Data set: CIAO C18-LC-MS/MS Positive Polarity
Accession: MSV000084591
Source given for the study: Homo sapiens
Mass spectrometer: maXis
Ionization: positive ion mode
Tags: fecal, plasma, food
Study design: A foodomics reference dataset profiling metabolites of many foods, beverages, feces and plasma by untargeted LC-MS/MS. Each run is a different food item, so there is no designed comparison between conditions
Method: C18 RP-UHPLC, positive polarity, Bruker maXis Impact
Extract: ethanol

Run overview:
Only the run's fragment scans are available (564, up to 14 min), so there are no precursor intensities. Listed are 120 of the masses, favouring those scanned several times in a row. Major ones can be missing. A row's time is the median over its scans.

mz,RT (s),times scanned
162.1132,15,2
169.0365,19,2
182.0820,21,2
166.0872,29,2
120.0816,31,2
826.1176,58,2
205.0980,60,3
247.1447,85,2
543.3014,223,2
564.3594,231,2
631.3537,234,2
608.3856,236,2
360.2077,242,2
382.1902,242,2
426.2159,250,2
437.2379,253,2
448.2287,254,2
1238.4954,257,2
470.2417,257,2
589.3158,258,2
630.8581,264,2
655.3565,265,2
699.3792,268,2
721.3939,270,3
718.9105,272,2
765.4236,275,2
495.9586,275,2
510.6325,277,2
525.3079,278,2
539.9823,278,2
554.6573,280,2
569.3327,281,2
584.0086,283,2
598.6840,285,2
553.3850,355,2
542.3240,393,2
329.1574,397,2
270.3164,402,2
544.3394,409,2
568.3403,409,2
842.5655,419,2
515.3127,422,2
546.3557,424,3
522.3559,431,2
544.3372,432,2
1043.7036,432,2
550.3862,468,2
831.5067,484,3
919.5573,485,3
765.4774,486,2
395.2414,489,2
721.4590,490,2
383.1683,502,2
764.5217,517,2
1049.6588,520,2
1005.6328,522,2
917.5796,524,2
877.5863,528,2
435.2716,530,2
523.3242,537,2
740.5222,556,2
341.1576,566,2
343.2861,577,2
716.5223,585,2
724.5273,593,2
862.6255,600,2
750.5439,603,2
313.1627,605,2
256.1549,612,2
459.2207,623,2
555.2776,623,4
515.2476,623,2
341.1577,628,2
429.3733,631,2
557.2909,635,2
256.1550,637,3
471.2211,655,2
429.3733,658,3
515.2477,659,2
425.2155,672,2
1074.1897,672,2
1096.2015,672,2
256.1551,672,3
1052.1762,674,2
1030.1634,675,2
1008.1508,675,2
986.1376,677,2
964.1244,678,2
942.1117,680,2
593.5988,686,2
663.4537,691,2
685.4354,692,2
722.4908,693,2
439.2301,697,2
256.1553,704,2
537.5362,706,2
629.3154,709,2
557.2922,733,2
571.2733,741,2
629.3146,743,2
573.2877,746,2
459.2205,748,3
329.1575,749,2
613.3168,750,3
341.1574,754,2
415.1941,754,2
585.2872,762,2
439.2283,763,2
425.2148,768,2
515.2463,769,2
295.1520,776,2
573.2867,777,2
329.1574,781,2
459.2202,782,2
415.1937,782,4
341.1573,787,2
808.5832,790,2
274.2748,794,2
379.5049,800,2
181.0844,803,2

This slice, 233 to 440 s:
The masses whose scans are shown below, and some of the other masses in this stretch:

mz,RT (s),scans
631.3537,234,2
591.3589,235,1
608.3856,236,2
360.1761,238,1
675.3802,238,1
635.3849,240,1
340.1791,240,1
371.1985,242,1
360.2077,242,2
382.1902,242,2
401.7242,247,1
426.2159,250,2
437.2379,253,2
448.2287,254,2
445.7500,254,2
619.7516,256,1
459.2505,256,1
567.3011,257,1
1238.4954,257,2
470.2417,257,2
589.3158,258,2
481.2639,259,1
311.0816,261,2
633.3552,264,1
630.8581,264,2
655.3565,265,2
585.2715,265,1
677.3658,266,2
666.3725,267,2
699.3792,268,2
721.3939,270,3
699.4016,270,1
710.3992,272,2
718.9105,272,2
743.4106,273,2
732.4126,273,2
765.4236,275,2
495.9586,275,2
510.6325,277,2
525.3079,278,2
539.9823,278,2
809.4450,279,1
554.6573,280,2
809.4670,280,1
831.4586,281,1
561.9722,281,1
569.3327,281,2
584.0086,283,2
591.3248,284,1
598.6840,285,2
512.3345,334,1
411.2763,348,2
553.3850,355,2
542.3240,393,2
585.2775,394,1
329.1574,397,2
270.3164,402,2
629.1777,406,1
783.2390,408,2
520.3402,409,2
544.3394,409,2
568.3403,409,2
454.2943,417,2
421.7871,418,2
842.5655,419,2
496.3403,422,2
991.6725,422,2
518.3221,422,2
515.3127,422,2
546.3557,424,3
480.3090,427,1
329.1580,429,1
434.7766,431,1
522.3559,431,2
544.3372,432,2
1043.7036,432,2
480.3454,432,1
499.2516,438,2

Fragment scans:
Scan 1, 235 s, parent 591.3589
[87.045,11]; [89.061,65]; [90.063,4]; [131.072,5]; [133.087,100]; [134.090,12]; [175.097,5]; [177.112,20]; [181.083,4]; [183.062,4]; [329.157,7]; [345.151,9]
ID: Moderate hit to HO-PEG13-OH, OCCOCCOCCOCCOCCOCCOCCOCCOCCOCCOCCOCCOCCO; C26H54O14 as [M+H]+. The formula is firmer than the structure.
Fragment ions: m/z 87.045 C4H7O2+; m/z 89.061 C4H9O2+; m/z 131.072 C6H11O3+; m/z 133.087 C6H13O3+; m/z 175.097 C8H15O4+; m/z 177.112 C8H17O4+

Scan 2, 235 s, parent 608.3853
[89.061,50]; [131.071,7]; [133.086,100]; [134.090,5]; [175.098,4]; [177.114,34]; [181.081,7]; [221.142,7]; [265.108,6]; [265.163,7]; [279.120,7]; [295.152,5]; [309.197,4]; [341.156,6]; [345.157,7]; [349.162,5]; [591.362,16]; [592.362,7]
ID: Appears at about the same time as scan 1, and together they fit one molecule, C26H54O14, as [M+H]+ there and [M+NH4]+ here. C26H54O14, [M+NH4]+: HO-PEG13-OH or an isomer (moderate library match). OCCOCCOCCOCCOCCOCCOCCOCCOCCOCCOCCOCCOCCO.
Fragment ions: m/z 89.061 C4H9O2+; m/z 133.086 C6H13O3+; m/z 177.114 C8H17O4+

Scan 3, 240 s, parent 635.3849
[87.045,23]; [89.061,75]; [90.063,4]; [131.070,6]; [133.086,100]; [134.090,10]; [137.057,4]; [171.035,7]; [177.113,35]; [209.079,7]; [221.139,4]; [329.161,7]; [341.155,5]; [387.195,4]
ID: [M+H]+ of C28H58O15, probably HO-PEG14-OH, OCCOCCOCCOCCOCCOCCOCCOCCOCCOCCOCCOCCOCCOCCO. Estimated probability 0.80. Likely class: Organooxygen compounds.
Fragment ions: m/z 87.045 C4H7O2+; m/z 89.061 C4H9O2+ from *CCOCCO; m/z 133.086 C6H13O3+ from *CCOCCOCCO; m/z 177.113 C8H17O4+ from *CCOCCOCCOCCO; m/z 221.139 C10H21O5+ from *CCOCCOCCOCCOCCO; m/z 329.161 C16H25O7+
Ranked candidates for C28H58O15 [M+H]+: 80% HO-PEG14-OH, OCCOCCOCCOCCOCCOCCOCCOCCOCCOCCOCCOCCOCCOCCO; 20% other

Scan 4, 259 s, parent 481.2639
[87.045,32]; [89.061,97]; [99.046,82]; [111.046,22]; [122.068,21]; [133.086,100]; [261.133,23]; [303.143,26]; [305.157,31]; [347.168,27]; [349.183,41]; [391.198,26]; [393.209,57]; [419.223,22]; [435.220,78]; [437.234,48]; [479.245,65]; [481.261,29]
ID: Best ion formula, uncertain: C20H42NaO11+. Estimated probability 0.65.
Fragment ions: m/z 87.045 C4H7O2+; m/z 89.061 C4H9O2+; m/z 99.046 C5H7O2+; m/z 133.086 C6H13O3+; m/z 303.143 C12H24NaO7+; m/z 305.157 C12H26NaO7+; m/z 347.168 C14H28NaO8+; m/z 393.209 C16H34NaO9+ (loss of C4H8O2); m/z 435.220 C18H36NaO10+ (loss of C2H6O); m/z 481.261 C20H42NaO11+ precursor
Ranked candidates for C20H42O11 [M+Na]+: 36% decaethylene glycol, OCCOCCOCCOCCOCCOCCOCCOCCOCCOCCO; 64% other

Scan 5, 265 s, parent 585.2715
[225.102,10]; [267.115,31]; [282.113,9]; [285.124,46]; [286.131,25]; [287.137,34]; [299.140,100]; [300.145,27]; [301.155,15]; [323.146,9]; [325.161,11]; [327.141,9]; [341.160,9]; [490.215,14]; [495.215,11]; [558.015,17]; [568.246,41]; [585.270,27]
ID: Best ion formula, uncertain: C33H37N4O6+. Estimated probability 0.69. Likely class: Tetrapyrroles and derivatives.
Fragment ions: m/z 225.102 C11H15NO4+•; m/z 267.115 C16H15N2O2+; m/z 282.113 C17H16NO3+; m/z 285.124 C16H17N2O3+; m/z 286.131 C13H20NO6+; m/z 287.137 C11H19N4O5+; m/z 299.140 C17H19N2O3+; m/z 301.155 C17H21N2O3+; m/z 323.146 C24H19O+; m/z 325.161 C24H21O+; m/z 327.141 C23H19O2+; m/z 490.215 C31H28N3O3+; m/z 495.215 C30H29N3O4+•; m/z 568.246 C33H34N3O6+ (loss of NH3); m/z 585.270 C33H37N4O6+ precursor
Ranked candidates for C33H36N4O6 [M+H]+: 14% C=CC1=C(C)C(=O)NC1=Cc1[nH]c(Cc2[nH]c(C=C3N=C4OCCC4=C3C)c(C)c2CCC(=O)O)c(CCC(=O)O)c1C; 13% C=C=c1c(C)c(O)[nH]c1=Cc1[nH]c(Cc2[nH]c(C=c3[nH]c(O)c(C)c3=C=C)c(C)c2CCC(=O)O)c(CCC(=O)O)c1C; 11% Lumirubin, C=CC1=C(C)C(=Cc2[nH]c(CC3=C(CCC(=O)O)C4(C)CC=C5C(=CC4=N3)NC(=O)C5C)c(CCC(=O)O)c2C)NC1=O; 4% CC=C1C(=Cc2[nH]c(C=c3[nH]c4c(c3CCC(=O)O)CCC3=C(CC)C(=O)N=C3C=4)c(CCC(=O)O)c2C)NC(=O)C1C; 58% other

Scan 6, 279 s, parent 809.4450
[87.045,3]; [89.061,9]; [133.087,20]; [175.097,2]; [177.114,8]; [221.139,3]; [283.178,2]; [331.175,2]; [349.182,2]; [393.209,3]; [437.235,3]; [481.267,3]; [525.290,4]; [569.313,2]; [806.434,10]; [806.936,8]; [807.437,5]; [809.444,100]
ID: Low-mass fragments fit 89.061 C4H9O2+, 87.045 C4H7O2+. Commonly read as 89.061 (polyethylene glycol unit), though other structures fit. No formula scored well. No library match.

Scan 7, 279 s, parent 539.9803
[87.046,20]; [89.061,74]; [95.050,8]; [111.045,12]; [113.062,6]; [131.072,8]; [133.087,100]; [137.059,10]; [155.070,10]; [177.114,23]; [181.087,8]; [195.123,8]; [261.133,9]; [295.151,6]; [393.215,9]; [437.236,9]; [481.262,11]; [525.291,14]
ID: Low-mass fragments fit 131.072 C6H11O3+, 111.045 C6H7O2+, 89.061 C4H9O2+. Commonly read as 89.061 (polyethylene glycol unit), though other structures fit. No formula scored well. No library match.

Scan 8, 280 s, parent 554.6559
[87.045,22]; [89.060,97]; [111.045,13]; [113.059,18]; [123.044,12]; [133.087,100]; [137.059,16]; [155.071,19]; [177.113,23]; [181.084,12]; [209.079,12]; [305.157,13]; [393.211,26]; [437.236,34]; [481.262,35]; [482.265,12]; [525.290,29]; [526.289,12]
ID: Low-mass fragments fit 111.045 C6H7O2+, 89.060 C4H9O2+, 87.045 C4H7O2+. Commonly read as 89.060 (polyethylene glycol unit), though other structures fit. No formula scored well. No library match.

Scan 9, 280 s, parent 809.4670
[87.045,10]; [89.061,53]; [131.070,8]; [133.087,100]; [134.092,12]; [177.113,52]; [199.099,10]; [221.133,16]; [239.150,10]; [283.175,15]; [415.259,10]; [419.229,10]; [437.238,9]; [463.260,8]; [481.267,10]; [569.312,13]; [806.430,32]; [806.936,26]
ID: Low-mass fragments fit 89.061 C4H9O2+, 87.045 C4H7O2+. Commonly read as 89.061 (polyethylene glycol unit), though other structures fit. No formula scored well. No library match.

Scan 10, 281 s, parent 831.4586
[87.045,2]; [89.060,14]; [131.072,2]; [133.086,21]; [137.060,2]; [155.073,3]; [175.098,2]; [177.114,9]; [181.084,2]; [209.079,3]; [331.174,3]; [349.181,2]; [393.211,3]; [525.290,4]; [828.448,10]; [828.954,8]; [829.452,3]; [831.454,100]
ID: Low-mass fragments fit 131.072 C6H11O3+, 89.060 C4H9O2+, 87.045 C4H7O2+. Commonly read as 89.060 (polyethylene glycol unit), though other structures fit. No formula scored well. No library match.

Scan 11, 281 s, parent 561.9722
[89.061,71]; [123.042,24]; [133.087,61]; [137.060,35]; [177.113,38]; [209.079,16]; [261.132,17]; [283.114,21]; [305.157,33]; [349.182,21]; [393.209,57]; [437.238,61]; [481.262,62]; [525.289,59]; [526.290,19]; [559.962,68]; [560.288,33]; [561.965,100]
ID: Low-mass fragments fit 133.087 C6H13O3+, 89.061 C4H9O2+. Commonly read as 133.087 (polyethylene glycol unit), 89.061 (polyethylene glycol unit), though other structures fit. No formula scored well. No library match.

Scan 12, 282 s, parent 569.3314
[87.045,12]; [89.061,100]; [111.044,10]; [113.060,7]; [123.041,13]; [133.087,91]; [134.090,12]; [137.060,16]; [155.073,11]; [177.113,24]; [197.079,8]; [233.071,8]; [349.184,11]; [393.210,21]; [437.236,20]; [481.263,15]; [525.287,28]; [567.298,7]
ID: Best ion formula, uncertain: C30H49O10+. A better scan would help confirm this. Estimated probability 0.78.
Fragment ions: m/z 87.045 C4H7O2+; m/z 89.061 C4H9O2+; m/z 111.044 C6H7O2+; m/z 113.060 C6H9O2+; m/z 133.087 C6H13O3+; m/z 177.113 C8H17O4+; m/z 437.236 C27H33O5+; m/z 481.263 C29H37O6+

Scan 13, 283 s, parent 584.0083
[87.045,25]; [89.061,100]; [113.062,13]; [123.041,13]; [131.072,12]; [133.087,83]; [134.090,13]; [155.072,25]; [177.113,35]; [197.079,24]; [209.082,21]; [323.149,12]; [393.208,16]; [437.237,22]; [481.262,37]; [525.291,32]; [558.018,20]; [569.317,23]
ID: Low-mass fragments fit 155.072 C8H11O3+, 131.072 C6H11O3+, 89.061 C4H9O2+, 87.045 C4H7O2+. Commonly read as 89.061 (polyethylene glycol unit), though other structures fit. No formula scored well. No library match.

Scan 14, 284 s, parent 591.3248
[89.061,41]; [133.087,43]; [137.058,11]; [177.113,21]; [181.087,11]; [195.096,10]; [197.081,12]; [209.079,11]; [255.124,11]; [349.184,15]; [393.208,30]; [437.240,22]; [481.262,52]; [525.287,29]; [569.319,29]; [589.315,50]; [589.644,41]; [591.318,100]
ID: Low-mass fragments fit 133.087 C6H13O3+, 89.061 C4H9O2+. Commonly read as 133.087 (polyethylene glycol unit), 89.061 (polyethylene glycol unit), though other structures fit. No formula scored well. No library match.

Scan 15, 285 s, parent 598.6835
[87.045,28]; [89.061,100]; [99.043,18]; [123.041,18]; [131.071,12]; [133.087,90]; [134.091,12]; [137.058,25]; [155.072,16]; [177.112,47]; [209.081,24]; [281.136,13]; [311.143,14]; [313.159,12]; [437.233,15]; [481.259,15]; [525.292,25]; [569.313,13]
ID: Low-mass fragments fit 155.072 C8H11O3+, 89.061 C4H9O2+, 87.045 C4H7O2+. Commonly read as 89.061 (polyethylene glycol unit), though other structures fit. No formula scored well. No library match.

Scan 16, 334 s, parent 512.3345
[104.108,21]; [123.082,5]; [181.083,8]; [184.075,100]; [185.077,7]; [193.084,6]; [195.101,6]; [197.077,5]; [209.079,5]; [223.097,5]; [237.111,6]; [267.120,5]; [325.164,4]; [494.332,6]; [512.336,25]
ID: Ion C24H51NO8P+, likely [M+H]+ of C24H50NO8P; structure open. Estimated probability 0.80.
Fragment ions: m/z 104.108 C5H14NO+; m/z 184.075 C5H15NO4P+; m/z 223.097 C12H15O4+; m/z 512.336 C24H51NO8P+ precursor
Ranked candidates for C24H50NO8P [M+H]+: 6% CCCCCCCCOC(COCCCCCCCC(=O)O)COP(=O)([O-])OCC[N+](C)(C)C (in silico); 6% CCCCCCCCOCC(COP(=O)([O-])OCC[N+](C)(C)C)OCCCCCCCC(=O)O (in silico); 88% other

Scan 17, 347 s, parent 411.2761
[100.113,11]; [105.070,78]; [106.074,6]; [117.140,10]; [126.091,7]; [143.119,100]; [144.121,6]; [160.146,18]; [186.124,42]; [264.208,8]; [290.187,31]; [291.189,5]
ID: [M+H]+ of C24H34N4O2, probably CC(NC(=O)NCCCCCCNC(=O)NC(C)c1ccccc1)c1ccccc1. Estimated probability 0.78. Likely class: Benzene and substituted derivatives.
Fragment ions: m/z 100.113 C6H14N+; m/z 105.070 C8H9+ from *C(C)c1ccccc1; m/z 117.140 C6H17N2+; m/z 126.091 C7H12NO+; m/z 143.119 C7H15N2O+; m/z 160.146 C7H18N3O+; m/z 186.124 C8H16N3O2+; m/z 264.208 C15H26N3O+ from *NCCCCCCNC(=O)NC(C)c1ccccc1; m/z 290.187 C16H24N3O2+ from *C(=O)NCCCCCCNC(=O)NC(C)c1ccccc1
Ranked candidates for C24H34N4O2 [M+H]+: 78% CC(NC(=O)NCCCCCCNC(=O)NC(C)c1ccccc1)c1ccccc1; 22% other

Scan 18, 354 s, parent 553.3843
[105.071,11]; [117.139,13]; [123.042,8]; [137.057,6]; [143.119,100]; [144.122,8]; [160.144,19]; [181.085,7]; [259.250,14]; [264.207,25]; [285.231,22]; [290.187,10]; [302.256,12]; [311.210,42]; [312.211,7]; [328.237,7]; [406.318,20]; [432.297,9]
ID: Low-mass fragments fit 117.139 C6H17N2+, 105.071 C8H9+. No formula scored well. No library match.

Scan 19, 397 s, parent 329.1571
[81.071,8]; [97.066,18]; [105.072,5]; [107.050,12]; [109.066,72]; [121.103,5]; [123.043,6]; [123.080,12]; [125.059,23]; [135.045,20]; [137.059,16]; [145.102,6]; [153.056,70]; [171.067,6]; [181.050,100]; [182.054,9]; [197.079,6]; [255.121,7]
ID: Low-mass fragments fit 145.102 C11H13+, 121.103 C9H13+, 109.066 C7H9O+, 81.071 C6H9+. No formula scored well. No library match.

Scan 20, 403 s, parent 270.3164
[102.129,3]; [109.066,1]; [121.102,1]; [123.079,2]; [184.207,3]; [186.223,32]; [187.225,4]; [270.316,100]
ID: Ion formula C18H40N+; adduct and structure open. A better scan would help confirm this. Estimated probability 0.97.
Fragment ions: m/z 102.129 C6H16N+; m/z 184.207 C12H26N+ (loss of C6H14); m/z 186.223 C12H28N+ (loss of C6H12); m/z 270.316 C18H40N+ precursor

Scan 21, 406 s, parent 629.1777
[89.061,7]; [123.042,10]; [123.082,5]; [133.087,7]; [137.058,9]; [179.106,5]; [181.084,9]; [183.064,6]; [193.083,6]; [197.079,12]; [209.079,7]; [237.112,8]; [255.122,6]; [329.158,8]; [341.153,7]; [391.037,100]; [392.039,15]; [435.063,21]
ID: Low-mass fragments fit 89.061 C4H9O2+. No formula scored well. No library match.

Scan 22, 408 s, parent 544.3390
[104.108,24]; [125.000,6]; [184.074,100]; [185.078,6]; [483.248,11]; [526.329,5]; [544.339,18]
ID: Likely the lipid LPC 20:4 (C28H50NO7P, [M+H]+). Estimated probability 0.89.
Fragment ions: m/z 104.108 C5H14NO+; m/z 125.000 C2H6O4P+; m/z 184.074 C5H15NO4P+; m/z 526.329 C28H49NO6P+ (loss of H2O); m/z 544.339 C28H51NO7P+ precursor

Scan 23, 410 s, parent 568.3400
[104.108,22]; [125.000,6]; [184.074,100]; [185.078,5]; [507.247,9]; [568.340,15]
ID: Likely the lipid LPC 22:6 (C30H50NO7P, [M+H]+). Estimated probability 0.83.
Fragment ions: m/z 104.108 C5H14NO+; m/z 125.000 C2H6O4P+; m/z 184.074 C5H15NO4P+; m/z 568.340 C30H51NO7P+ precursor

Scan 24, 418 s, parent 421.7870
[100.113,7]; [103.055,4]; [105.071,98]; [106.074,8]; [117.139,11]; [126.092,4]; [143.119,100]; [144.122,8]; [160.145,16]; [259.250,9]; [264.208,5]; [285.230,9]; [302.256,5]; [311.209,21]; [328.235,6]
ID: Low-mass fragments fit 160.145 C7H18N3O+, 117.139 C6H17N2+, 105.071 C8H9+, 100.113 C6H14N+. No formula scored well. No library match.

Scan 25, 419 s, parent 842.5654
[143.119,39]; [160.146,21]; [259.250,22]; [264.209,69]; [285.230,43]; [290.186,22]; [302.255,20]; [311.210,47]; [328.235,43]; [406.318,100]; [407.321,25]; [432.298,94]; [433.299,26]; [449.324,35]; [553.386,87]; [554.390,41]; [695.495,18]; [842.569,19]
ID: Low-mass fragments fit 160.146 C7H18N3O+. No formula scored well. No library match.

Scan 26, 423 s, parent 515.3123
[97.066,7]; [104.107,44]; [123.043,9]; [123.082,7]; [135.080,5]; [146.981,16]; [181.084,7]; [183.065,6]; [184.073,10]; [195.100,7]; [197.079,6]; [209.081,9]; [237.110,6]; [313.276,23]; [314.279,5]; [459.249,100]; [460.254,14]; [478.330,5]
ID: Low-mass fragments fit 104.107 C5H14NO+, 97.066 C6H9O+. Commonly read as 104.107 (choline), though other structures fit. No formula scored well. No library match.

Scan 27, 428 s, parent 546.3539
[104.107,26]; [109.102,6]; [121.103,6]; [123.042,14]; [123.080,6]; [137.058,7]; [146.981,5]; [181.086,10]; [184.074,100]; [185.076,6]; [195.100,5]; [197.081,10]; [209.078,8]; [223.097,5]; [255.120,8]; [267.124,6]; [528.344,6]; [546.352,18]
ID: Ion C28H53NO7P+, likely [M+H]+ of C28H52NO7P; structure open. Estimated probability 0.78. Likely class: Glycerophospholipids.
Fragment ions: m/z 104.107 C5H14NO+; m/z 109.102 C8H13+; m/z 121.103 C9H13+; m/z 184.074 C5H15NO4P+; m/z 223.097 C12H15O4+

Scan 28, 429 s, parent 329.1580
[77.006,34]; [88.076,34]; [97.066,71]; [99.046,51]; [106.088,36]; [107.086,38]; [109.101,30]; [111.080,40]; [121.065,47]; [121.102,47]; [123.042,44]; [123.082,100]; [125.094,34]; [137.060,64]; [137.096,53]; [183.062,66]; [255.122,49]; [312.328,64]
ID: Best ion formula, uncertain: C16H25O7+. This spectrum alone may not be enough to confirm it.

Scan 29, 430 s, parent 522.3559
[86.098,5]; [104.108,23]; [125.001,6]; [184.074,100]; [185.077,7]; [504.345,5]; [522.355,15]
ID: Fragments are those of a lysophosphatidylcholine. Mass fits LPC 18:1, C26H52NO7P, as [M+H]+.
Fragment ions: m/z 86.098 C5H12N+; m/z 104.108 C5H14NO+; m/z 125.001 C2H6O4P+; m/z 184.074 C5H15NO4P+; m/z 504.345 C26H51NO6P+ (loss of H2O); m/z 522.355 C26H53NO7P+ precursor

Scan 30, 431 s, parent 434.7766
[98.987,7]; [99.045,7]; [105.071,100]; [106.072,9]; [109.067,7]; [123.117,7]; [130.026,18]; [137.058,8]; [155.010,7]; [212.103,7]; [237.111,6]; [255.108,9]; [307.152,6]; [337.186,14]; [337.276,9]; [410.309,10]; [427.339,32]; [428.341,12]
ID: Low-mass fragments fit 123.117 C9H15+, 105.071 C8H9+, 99.045 C5H7O2+. No formula scored well. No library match.

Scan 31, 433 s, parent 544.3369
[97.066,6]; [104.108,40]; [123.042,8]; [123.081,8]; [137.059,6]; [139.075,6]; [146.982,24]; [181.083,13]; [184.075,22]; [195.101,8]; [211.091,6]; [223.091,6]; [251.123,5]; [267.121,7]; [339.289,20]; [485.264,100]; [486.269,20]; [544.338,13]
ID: Appears at about the same time as scan 29, and together they fit one molecule, C26H52NO7P, as [M+H]+ there and [M+Na]+ here. That would make the ion C26H52NNaO7P+.
Fragment ions: m/z 97.066 C6H9O+; m/z 104.108 C5H14NO+; m/z 139.075 C6H12NaO2+; m/z 146.982 C2H5NaO4P+; m/z 485.264 C23H43NaO7P+ (loss of C3H9N); m/z 544.338 C26H52NNaO7P+ precursor

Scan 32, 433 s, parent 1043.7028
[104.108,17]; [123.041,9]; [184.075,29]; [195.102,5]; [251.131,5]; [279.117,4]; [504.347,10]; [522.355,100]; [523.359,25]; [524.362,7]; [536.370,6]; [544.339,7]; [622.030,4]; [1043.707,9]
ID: Comes out with scan 29, and the two masses fit one molecule, C26H52NO7P, as [M+H]+ there and [2M+H]+ here. So this ion is probably C52H105N2O14P2+.

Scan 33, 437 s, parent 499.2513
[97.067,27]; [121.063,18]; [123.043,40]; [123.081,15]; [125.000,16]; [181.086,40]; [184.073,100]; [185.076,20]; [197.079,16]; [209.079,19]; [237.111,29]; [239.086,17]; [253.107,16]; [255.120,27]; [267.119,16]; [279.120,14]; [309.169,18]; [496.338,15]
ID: No formula scored well. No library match.

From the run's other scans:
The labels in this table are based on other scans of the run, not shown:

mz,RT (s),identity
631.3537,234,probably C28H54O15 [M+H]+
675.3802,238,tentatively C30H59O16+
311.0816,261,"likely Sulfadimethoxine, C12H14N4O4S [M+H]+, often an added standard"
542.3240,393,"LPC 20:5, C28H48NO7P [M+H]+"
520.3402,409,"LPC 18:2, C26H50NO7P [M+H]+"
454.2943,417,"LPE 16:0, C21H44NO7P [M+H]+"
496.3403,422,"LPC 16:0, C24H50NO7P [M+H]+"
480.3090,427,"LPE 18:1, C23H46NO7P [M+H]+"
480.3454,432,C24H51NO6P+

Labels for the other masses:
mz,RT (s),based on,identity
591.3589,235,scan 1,"tentatively HO-PEG13-OH or an isomer, C26H54O14 [M+H]+, usually a lab contaminant"
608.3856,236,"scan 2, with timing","probably [M+NH4]+ of the molecule that gives 591.3589 (tentatively HO-PEG13-OH or an isomer), usually a lab contaminant"
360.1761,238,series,"probably a PEG-type polymer or detergent, in a series with steps of C2H4O"
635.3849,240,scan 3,"likely HO-PEG14-OH, C28H58O15 [M+H]+, usually a lab contaminant"
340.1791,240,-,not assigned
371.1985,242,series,"probably a PEG-type polymer or detergent, in a series with steps of C2H4O"
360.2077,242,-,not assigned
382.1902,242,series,"probably a PEG-type polymer or detergent, in a series with steps of C2H4O"
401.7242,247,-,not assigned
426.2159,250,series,"probably a PEG-type polymer or detergent, in a series with steps of C2H4O"
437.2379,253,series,"probably a PEG-type polymer or detergent, in a series with steps of C2H4O"
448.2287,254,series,"probably a PEG-type polymer or detergent, in a series with steps of C2H4O"
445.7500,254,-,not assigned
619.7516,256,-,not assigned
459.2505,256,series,"probably a PEG-type polymer or detergent, in a series with steps of C2H4O"
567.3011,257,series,"probably a PEG-type polymer or detergent, in a series with steps of C2H4O"
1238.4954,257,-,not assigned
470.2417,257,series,"probably a PEG-type polymer or detergent, in a series with steps of C2H4O"
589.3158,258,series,"probably a PEG-type polymer or detergent, in a series with steps of C2H4O"
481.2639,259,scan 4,"tentatively C20H42NaO11+, in a PEG-type series, so probably a contaminant"
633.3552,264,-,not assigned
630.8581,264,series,"probably a PEG-type polymer or detergent, in a series with steps of C2H4O"
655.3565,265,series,"probably a PEG-type polymer or detergent, in a series with steps of C2H4O"
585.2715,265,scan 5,tentatively C33H37N4O6+
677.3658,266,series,"probably a PEG-type polymer or detergent, in a series with steps of C2H4O"
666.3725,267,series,"probably a PEG-type polymer or detergent, in a series with steps of C2H4O"
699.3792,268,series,"probably a PEG-type polymer or detergent, in a series with steps of C2H4O"
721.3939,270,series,"probably a PEG-type polymer or detergent, in a series with steps of C2H4O"
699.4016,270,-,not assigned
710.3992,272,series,"probably a PEG-type polymer or detergent, in a series with steps of C2H4O"
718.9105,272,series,"probably a PEG-type polymer or detergent, in a series with steps of C2H4O"
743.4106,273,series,"probably a PEG-type polymer or detergent, in a series with steps of C2H4O"
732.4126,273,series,"probably a PEG-type polymer or detergent, in a series with steps of C2H4O"
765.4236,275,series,"probably a PEG-type polymer or detergent, in a series with steps of C2H4O"
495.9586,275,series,"probably a PEG-type polymer or detergent, in a series with steps of C2H4O"
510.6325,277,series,"probably a PEG-type polymer or detergent, in a series with steps of C2H4O"
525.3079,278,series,"probably a PEG-type polymer or detergent, in a series with steps of C2H4O"
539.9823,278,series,"probably a PEG-type polymer or detergent, in a series with steps of C2H4O"
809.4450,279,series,"probably a PEG-type polymer or detergent, in a series with steps of C2H4O"
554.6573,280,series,"probably a PEG-type polymer or detergent, in a series with steps of C2H4O"
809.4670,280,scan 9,not assigned
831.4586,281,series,"probably a PEG-type polymer or detergent, in a series with steps of C2H4O"
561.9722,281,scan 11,not assigned
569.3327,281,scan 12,"tentatively C30H49O10+, in a PEG-type series, so probably a contaminant"
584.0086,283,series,"probably a PEG-type polymer or detergent, in a series with steps of C2H4O"
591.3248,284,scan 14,not assigned
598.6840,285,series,"probably a PEG-type polymer or detergent, in a series with steps of C2H4O"
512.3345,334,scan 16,probably C24H50NO8P [M+H]+
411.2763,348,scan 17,"likely CC(NC(=O)NCCCCCCNC(=O)NC(C)c1ccccc1)c1ccccc1, C24H34N4O2 [M+H]+"
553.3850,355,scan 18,not assigned
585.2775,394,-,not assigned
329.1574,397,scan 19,not assigned
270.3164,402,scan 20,probably C18H40N+
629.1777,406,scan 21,not assigned
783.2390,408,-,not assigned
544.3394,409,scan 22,"likely LPC 20:4, C28H50NO7P [M+H]+"
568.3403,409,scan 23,"likely LPC 22:6, C30H50NO7P [M+H]+"
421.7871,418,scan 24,not assigned
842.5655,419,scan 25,not assigned
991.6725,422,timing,probably [2M+H]+ of the molecule that gives 496.3403 (LPC 16:0)
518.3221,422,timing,probably [M+Na]+ of the molecule that gives 496.3403 (LPC 16:0)
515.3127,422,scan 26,not assigned
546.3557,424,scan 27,probably C28H52NO7P [M+H]+
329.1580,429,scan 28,tentatively C16H25O7+
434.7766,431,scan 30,not assigned
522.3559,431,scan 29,"LPC 18:1, C26H52NO7P [M+H]+"
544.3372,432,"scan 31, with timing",probably [M+Na]+ of the molecule that gives 522.3559 (LPC 18:1)
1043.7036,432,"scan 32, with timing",probably [2M+H]+ of the molecule that gives 522.3559 (LPC 18:1)
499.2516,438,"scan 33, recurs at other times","not assigned (perhaps background, or a peak's tail)"

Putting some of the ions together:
- At 235 s, 2 masses probably come from one molecule, tentatively HO-PEG13-OH or an isomer (C26H54O14), usually a lab contaminant: 591.3589 [M+H]+ and 608.3856 [M+NH4]+.
- At 422 s, 3 masses probably come from one molecule, LPC 16:0 (C24H50NO7P): 496.3403 [M+H]+, 518.3221 [M+Na]+ and 991.6725 [2M+H]+.
- At 431 s, 3 masses probably come from one molecule, LPC 18:1 (C26H52NO7P): 522.3559 [M+H]+, 544.3372 [M+Na]+ and 1043.7036 [2M+H]+.